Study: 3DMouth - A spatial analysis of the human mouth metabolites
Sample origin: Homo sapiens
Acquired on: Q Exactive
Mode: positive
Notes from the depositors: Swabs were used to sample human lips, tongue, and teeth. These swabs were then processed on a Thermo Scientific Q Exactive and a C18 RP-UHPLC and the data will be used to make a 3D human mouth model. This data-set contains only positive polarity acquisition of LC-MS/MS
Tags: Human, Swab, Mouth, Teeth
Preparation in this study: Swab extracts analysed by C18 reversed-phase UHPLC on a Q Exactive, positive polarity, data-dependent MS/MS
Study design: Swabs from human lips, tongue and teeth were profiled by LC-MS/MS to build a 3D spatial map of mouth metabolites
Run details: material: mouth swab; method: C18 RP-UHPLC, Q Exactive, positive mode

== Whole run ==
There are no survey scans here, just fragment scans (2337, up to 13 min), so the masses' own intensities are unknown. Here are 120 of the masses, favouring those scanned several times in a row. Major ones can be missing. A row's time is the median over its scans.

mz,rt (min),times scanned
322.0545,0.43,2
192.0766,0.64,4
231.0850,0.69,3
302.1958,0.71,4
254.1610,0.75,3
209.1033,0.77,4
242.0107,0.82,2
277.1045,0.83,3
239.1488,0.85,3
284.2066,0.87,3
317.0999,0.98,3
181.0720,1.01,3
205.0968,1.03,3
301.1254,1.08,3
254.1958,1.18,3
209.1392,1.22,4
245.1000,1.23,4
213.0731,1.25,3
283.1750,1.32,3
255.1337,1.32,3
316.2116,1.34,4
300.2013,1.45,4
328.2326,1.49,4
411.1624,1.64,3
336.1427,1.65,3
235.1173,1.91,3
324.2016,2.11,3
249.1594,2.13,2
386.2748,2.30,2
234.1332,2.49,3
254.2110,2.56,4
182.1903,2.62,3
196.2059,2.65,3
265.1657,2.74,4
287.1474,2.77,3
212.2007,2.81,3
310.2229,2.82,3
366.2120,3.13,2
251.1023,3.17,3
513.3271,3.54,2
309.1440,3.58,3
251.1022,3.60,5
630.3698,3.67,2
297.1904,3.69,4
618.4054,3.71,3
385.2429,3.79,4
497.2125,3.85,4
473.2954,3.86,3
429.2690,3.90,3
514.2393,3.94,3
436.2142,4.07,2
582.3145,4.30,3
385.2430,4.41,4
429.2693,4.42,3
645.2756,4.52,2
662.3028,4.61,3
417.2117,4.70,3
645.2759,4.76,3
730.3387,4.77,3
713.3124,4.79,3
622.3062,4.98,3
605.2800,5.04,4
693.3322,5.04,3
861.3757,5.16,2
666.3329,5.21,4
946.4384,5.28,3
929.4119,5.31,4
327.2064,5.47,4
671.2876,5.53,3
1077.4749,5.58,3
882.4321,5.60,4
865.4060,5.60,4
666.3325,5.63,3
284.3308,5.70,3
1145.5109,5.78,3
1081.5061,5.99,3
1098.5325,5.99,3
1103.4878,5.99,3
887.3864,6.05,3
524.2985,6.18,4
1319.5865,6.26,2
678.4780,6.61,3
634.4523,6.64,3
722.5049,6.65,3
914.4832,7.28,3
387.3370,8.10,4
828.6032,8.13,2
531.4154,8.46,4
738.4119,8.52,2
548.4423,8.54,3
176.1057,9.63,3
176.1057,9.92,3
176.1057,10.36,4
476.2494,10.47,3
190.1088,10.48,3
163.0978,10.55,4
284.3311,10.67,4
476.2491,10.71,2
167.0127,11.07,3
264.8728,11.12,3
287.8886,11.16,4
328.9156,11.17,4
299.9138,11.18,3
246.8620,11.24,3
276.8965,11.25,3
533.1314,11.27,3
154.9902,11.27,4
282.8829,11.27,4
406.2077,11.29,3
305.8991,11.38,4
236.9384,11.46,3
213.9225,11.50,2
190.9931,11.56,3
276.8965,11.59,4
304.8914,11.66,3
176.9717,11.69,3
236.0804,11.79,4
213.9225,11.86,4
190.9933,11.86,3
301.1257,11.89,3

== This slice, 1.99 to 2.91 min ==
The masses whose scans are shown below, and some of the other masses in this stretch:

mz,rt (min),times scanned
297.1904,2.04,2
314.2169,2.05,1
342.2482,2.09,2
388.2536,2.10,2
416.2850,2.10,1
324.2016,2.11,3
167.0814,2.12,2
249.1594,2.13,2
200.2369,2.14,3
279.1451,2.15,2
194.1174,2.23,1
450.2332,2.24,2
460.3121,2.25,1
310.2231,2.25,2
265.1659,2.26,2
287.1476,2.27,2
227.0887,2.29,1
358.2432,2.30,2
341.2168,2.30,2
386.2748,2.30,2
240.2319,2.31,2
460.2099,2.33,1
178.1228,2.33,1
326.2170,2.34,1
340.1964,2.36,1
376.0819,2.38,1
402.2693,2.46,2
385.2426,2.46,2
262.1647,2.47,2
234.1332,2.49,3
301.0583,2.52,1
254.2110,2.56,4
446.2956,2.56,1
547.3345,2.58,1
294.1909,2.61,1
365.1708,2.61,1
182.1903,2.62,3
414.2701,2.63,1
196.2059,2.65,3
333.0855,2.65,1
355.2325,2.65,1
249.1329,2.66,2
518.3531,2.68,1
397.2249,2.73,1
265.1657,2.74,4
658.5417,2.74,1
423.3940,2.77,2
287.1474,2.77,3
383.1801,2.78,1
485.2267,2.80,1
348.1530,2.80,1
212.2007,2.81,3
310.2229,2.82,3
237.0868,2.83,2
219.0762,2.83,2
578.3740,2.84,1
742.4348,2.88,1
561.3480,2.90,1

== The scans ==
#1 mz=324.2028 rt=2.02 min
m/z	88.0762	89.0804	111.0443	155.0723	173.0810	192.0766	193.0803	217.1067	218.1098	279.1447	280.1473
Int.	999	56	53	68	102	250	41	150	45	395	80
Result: Best ion formula, uncertain: C14H30NO7+. This scan alone may not settle the call. Estimated probability 0.87.
Annotated peaks: 111.0443 C6H7O2+ | 279.1447 C12H23O7+ (C2H7N lost)

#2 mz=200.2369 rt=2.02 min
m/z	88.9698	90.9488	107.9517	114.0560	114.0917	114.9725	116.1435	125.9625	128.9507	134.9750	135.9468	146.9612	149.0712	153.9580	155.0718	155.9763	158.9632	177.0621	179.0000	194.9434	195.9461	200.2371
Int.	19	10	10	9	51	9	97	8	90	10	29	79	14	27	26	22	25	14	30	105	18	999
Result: Best ion formula, uncertain: C13H30N+.

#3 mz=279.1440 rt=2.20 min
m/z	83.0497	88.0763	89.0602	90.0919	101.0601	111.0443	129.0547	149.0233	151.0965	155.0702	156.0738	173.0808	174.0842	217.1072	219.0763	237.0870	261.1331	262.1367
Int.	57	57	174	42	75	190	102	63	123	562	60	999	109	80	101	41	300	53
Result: [M+H]+ of C12H22O7; a weak lead is O=C(CCCCC(=O)OCCOCCO)OCCO or something close to it. Estimated probability 0.52. Likely class: Fatty Acyls.
Annotated peaks: 83.0497 C5H7O+ (C7H16O6 lost) | 89.0602 C4H9O2+ (C8H14O5 lost) | 101.0601 C5H9O2+ (C7H14O5 lost) | 111.0443 C6H7O2+ | 129.0547 C6H9O3+ (C6H14O4 lost) | 149.0233 C8H5O3+ | 151.0965 C6H15O4+ (C6H8O3 lost) | 261.1331 C12H21O6+ (H2O lost)
Chance of each structure for C12H22O7 [M+H]+: O=C(CCCCC(=O)OCCOCCO)OCCO 27% | 6-[2-[2-(2-hydroxyethoxy)ethoxy]ethoxy]-6-oxohexanoic acid, O=C(O)CCCCC(=O)OCCOCCOCCO 3% | other 70%

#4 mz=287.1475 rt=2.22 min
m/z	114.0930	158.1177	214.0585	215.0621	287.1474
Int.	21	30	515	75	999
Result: Best ion formula, uncertain: C13H20N4NaO2+. This ion alone may not settle the call. Estimated probability 0.78.
Annotated peaks: 158.1177 C8H16NO2+ (C5H4N3Na lost) | 214.0585 C9H9N3NaO2+ (C4H11N lost) | 287.1474 C13H20N4NaO2+ (precursor)

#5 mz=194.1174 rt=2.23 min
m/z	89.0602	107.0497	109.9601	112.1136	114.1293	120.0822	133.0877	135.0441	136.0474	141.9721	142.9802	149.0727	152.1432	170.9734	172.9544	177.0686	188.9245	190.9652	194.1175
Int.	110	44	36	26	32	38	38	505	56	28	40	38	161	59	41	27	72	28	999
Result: Ion formula C11H16NO2+; adduct and structure open. This scan alone may not settle the call. Estimated probability 0.96.
Annotated peaks: 107.0497 C7H7O+ (C4H9NO lost) | 135.0441 C8H7O2+ (C3H9N lost) | 194.1175 C11H16NO2+ (precursor)

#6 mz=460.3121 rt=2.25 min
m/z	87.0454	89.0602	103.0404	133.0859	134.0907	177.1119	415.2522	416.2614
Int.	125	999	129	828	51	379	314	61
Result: Ion C20H46NO10+, likely [M+NH4]+ of C20H42O10; structure open. Estimated probability 0.74. Likely class: Organooxygen compounds. This scan alone may not settle the call.
Annotated peaks: 89.0602 C4H9O2+ | 177.1119 C8H17O4+
Chance of each structure for C20H42O10 [M+NH4]+: PEG-10EO, CCOCCOCCOCCOCCOCCOCCOCCOCCOCCO 26% | OCCOCCOCCOCCOCCCCOCCOCCOCCOCCO 20% | other 54%

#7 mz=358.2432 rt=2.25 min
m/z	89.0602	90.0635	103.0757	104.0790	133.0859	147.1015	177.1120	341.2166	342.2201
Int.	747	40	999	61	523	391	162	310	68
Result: Likely COCCOCCOCCOCCOCCOCCOCCO (C15H32O8, [M+NH4]+). Estimated probability 0.76. Likely class: Organooxygen compounds.
Annotated peaks: 89.0602 C4H9O2+ | 103.0757 C5H11O2+ (piece *CCOCCOC) | 147.1015 C7H15O3+ (piece *CCOCCOCCOC) | 177.1120 C8H17O4+ | 341.2166 C15H33O8+ (NH3 lost)
Chance of each structure for C15H32O8 [M+NH4]+: COCCOCCOCCOCCOCCOCCOCCO 76% | other 24%

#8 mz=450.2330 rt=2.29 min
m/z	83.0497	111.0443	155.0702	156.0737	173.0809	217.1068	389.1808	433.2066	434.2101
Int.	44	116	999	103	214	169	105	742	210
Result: Likely 1,4,7,14,17,20-hexaoxacyclohexacosane-8,13,21,26-tetrone, O=C1CCCCC(=O)OCCOCCOC(=O)CCCCC(=O)OCCOCCO1 (C20H32O10, [M+NH4]+). Estimated probability 0.74. Likely class: Carboxylic acids and derivatives.
Annotated peaks: 83.0497 C5H7O+ | 111.0443 C6H7O2+ | 389.1808 C18H29O9+ (C2H7NO lost) | 433.2066 C20H33O10+ (NH3 lost)
Chance of each structure for C20H32O10 [M+NH4]+: 1,4,7,14,17,20-hexaoxacyclohexacosane-8,13,21,26-tetrone, O=C1CCCCC(=O)OCCOCCOC(=O)CCCCC(=O)OCCOCCO1 74% | other 26%

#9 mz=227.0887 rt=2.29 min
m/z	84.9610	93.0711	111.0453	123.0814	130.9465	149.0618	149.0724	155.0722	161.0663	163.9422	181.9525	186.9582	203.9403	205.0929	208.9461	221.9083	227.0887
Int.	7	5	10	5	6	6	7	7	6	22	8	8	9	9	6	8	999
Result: Likely inorganic or metal-containing ion. This scan alone may not settle the call. Estimated probability 0.78.

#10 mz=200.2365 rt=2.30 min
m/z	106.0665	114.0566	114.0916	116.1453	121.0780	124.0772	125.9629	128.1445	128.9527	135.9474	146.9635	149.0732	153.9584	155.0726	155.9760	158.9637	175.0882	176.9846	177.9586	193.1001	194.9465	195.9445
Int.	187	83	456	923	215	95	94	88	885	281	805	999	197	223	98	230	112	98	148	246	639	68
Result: Small ions: 128.1445 C8H18N+.

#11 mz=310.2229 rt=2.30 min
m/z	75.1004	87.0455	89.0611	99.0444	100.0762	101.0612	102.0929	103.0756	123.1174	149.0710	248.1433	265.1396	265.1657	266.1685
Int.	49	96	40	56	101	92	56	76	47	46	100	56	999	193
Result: Ranked ion formulas (unconfirmed): C14H32NO6+ 0.27. Losses from the precursor: C2H7N to 265.1657. Small ions: 100.0762 C5H10NO+.

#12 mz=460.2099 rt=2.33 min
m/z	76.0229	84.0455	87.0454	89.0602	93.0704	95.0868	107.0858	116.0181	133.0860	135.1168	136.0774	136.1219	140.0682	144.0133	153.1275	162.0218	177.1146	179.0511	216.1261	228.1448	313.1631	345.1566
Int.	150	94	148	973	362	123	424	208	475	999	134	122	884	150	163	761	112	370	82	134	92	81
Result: Ion C20H34N3O7S+, likely [M+H]+ of C20H33N3O7S; structure open. Estimated probability 0.74. Likely class: Carboxylic acids and derivatives.
Annotated peaks: 84.0455 C4H6NO+ | 89.0602 C4H9O2+ | 93.0704 C7H9+ | 95.0868 C7H11+ | 107.0858 C8H11+ | 135.1168 C10H15+ | 153.1275 C10H17O+ | 162.0218 C5H8NO3S+ | 177.1146 C11H15NO+• | 179.0511 C8H9N3S+•

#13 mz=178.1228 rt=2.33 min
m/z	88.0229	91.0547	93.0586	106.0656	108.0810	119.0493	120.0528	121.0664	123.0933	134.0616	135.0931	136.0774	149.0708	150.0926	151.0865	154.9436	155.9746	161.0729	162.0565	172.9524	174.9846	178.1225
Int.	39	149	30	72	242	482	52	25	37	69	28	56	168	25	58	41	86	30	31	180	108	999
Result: Ion C11H16NO+, likely [M+H]+ of C11H15NO; structure open. Estimated probability 0.87.
Annotated peaks: 91.0547 C7H7+ (C4H9NO lost) | 106.0656 C7H8N+ (C4H8O lost) | 108.0810 C7H10N+ (C4H6O lost) | 119.0493 C8H7O+ (C3H9N lost) | 150.0926 C9H12NO+ (C2H4 lost) | 178.1225 C11H16NO+ (precursor)

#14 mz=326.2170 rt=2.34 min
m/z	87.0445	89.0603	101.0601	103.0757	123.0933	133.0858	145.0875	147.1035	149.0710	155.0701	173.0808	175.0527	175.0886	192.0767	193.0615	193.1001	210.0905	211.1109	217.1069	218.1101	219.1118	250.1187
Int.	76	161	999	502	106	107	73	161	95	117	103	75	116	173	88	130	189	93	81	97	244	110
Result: Ion C14H32NO7+, likely [M+NH4]+ of C14H28O7; structure open. Estimated probability 0.78.
Annotated peaks: 87.0445 C4H7O2+ | 89.0603 C4H9O2+ | 101.0601 C5H9O2+ | 103.0757 C5H11O2+

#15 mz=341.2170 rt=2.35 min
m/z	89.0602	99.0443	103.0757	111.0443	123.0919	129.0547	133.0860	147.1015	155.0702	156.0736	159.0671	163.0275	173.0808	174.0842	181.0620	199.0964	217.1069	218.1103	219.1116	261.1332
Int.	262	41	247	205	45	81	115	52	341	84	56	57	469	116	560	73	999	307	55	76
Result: Best ion formula, uncertain: C15H33O8+. Some main peaks are unassigned, so the spectrum may be mixed.

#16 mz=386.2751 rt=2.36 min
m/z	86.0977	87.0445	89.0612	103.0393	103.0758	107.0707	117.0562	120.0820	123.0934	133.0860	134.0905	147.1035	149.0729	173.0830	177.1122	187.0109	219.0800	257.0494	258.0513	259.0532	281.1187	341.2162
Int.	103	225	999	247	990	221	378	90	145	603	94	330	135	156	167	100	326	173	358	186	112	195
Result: Best ion formula, uncertain: C17H40NO8+.

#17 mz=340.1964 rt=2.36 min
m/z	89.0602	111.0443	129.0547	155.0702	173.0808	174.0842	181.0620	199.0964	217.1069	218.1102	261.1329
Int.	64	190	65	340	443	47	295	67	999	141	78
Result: Ion C14H30NO8+, likely [M+NH4]+ of C14H26O8; structure open. Some main peaks are unassigned, so the spectrum may be mixed.

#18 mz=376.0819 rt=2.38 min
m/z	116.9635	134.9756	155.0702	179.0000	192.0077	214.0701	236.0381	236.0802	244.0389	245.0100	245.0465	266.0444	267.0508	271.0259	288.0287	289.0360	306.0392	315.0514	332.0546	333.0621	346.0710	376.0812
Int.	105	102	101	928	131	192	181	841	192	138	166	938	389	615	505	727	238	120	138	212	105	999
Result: Ranked ion formulas (unconfirmed): C13H18N3O8S+ 0.13. Losses from the precursor: CH2O to 346.0710, C5H8O4 to 244.0389.

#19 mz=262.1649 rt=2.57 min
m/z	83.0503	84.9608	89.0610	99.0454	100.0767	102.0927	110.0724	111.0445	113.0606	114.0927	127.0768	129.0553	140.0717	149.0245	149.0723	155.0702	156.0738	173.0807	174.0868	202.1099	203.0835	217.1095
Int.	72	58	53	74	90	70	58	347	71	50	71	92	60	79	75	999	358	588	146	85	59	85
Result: Best ion formula, uncertain: C12H24NO5+. This scan alone may not settle the call. Some main peaks are unassigned, so the spectrum may be mixed.

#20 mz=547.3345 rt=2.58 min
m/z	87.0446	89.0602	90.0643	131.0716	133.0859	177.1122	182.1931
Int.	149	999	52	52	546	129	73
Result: Likely dodecaethylene glycol, OCCOCCOCCOCCOCCOCCOCCOCCOCCOCCOCCOCCO (C24H50O13, [M+H]+). Estimated probability 0.84. Likely class: Organooxygen compounds.
Annotated peaks: 87.0446 C4H7O2+ | 89.0602 C4H9O2+ (piece *CCOCCO) | 131.0716 C6H11O3+ | 177.1122 C8H17O4+ (piece *CCOCCOCCOCCO)
Chance of each structure for C24H50O13 [M+H]+: dodecaethylene glycol, OCCOCCOCCOCCOCCOCCOCCOCCOCCOCCOCCOCCO 84% | other 16%

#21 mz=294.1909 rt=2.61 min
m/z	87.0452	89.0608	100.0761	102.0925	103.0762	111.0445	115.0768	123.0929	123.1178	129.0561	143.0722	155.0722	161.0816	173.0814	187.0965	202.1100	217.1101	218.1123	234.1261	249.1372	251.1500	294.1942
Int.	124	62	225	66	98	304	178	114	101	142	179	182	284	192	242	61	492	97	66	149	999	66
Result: Best ion formula, uncertain: C13H28NO6+. This scan alone may not settle the call. Estimated probability 0.79.
Annotated peaks: 87.0452 C4H7O2+ | 89.0608 C4H9O2+ | 103.0762 C5H11O2+ (C8H17NO4 lost) | 111.0445 C6H7O2+ | 123.1178 C9H15+ | 161.0816 C7H13O4+ (C6H15NO2 lost) | 251.1500 C11H23O6+ (C2H5N lost) | 294.1942 C13H28NO6+ (precursor)

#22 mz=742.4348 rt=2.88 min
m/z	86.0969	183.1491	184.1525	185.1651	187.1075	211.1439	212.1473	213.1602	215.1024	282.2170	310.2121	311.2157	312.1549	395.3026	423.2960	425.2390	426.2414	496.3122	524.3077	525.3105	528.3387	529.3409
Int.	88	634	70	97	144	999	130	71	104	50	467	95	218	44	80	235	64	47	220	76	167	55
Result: Ion C34H60N7O11+, likely [M+H]+ of C34H59N7O11; structure open. Estimated probability 0.95.
Annotated peaks: 86.0969 C5H12N+ | 183.1491 C10H19N2O+ | 185.1651 C10H21N2O+ | 187.1075 C8H15N2O3+ | 211.1439 C11H19N2O2+ | 213.1602 C11H21N2O2+ | 215.1024 C9H15N2O4+

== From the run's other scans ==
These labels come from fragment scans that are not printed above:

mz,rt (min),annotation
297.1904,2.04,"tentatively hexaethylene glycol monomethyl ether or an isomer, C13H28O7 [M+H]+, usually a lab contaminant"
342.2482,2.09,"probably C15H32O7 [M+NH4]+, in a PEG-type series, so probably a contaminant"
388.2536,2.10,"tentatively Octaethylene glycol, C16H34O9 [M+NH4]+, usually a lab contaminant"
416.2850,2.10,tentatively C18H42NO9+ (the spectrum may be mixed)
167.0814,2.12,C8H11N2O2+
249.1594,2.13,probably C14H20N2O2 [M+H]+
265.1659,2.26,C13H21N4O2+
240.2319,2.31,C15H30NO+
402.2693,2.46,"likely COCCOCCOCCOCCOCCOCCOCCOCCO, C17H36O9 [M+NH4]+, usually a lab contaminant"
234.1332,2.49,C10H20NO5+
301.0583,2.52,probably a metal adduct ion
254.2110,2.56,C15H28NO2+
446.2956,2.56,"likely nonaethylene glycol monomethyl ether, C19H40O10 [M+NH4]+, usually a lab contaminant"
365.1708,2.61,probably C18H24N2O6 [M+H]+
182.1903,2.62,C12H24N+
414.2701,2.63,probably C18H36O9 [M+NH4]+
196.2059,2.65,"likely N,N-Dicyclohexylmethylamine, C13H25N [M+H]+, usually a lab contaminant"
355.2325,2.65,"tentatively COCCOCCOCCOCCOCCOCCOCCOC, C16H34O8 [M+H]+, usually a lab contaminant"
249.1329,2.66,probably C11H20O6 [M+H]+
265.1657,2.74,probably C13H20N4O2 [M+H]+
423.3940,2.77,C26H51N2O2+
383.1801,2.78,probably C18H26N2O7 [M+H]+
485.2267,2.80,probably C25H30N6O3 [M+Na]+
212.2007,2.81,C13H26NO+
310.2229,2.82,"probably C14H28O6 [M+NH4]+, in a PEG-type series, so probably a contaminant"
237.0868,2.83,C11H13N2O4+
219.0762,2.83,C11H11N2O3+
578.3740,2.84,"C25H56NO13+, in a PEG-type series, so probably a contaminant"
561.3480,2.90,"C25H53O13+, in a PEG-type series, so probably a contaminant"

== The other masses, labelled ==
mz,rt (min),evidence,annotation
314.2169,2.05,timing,"probably [M+NH4]+ of the molecule that gives 297.1904 (tentatively hexaethylene glycol monomethyl ether or an isomer), usually a lab contaminant"
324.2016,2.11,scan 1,tentatively C14H30NO7+
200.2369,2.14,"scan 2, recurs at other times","tentatively C13H30N+ (perhaps background, or a peak's tail)"
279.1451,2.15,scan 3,"tentatively O=C(CCCCC(=O)OCCOCCO)OCCO or an isomer, C12H22O7 [M+H]+, usually a lab contaminant"
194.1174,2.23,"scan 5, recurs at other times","probably C11H16NO2+ (perhaps background, or a peak's tail)"
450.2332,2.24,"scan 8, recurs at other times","likely 1,4,7,14,17,20-hexaoxacyclohexacosane-8,13,21,26-tetrone, C20H32O10 [M+NH4]+, usually a lab contaminant (perhaps background, or a peak's tail)"
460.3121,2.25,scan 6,probably C20H42O10 [M+NH4]+
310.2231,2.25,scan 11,not assigned
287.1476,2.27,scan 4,tentatively C13H20N4NaO2+
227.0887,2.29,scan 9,probably an inorganic or metal-containing ion
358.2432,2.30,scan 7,"likely COCCOCCOCCOCCOCCOCCOCCO, C15H32O8 [M+NH4]+, usually a lab contaminant"
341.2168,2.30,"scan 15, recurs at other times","tentatively C15H33O8+ (the spectrum may be mixed) (perhaps background, or a peak's tail)"
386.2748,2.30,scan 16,"tentatively C17H40NO8+, in a PEG-type series, so probably a contaminant"
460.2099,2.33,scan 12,probably C20H33N3O7S [M+H]+
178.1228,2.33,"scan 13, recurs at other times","probably C11H15NO [M+H]+ (perhaps background, or a peak's tail)"
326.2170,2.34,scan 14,probably C14H28O7 [M+NH4]+
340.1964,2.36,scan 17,probably C14H26O8 [M+NH4]+ (the spectrum may be mixed)
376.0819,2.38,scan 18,not assigned
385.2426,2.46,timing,"probably [M+H]+ of the molecule that gives 402.2693 (likely COCCOCCOCCOCCOCCOCCOCCOCCO), usually a lab contaminant"
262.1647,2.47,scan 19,"tentatively C12H24NO5+ (the spectrum may be mixed), in a PEG-type series, so probably a contaminant"
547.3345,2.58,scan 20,"likely dodecaethylene glycol, C24H50O13 [M+H]+, usually a lab contaminant"
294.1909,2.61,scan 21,tentatively C13H28NO6+
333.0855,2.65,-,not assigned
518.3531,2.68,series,"likely an ethoxylated polymer, in a series 44.026 Da apart in neutral mass"
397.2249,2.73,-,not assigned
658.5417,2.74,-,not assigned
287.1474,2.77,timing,probably [M+Na]+ of the molecule that gives 265.1657 (C13H20N4O2)
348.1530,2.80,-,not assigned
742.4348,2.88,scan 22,probably C34H59N7O11 [M+H]+

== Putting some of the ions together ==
- At 2.04 min, 2 masses probably come from one molecule, tentatively hexaethylene glycol monomethyl ether or an isomer (C13H28O7), usually a lab contaminant: 297.1904 [M+H]+ and 314.2169 [M+NH4]+.
- At 2.46 min, 2 masses probably come from one molecule, likely COCCOCCOCCOCCOCCOCCOCCOCCO (C17H36O9), usually a lab contaminant: 402.2693 [M+NH4]+ and 385.2426 [M+H]+.
- At 2.74 min, 2 masses probably come from one molecule, C13H20N4O2: 265.1657 [M+H]+ and 287.1474 [M+Na]+.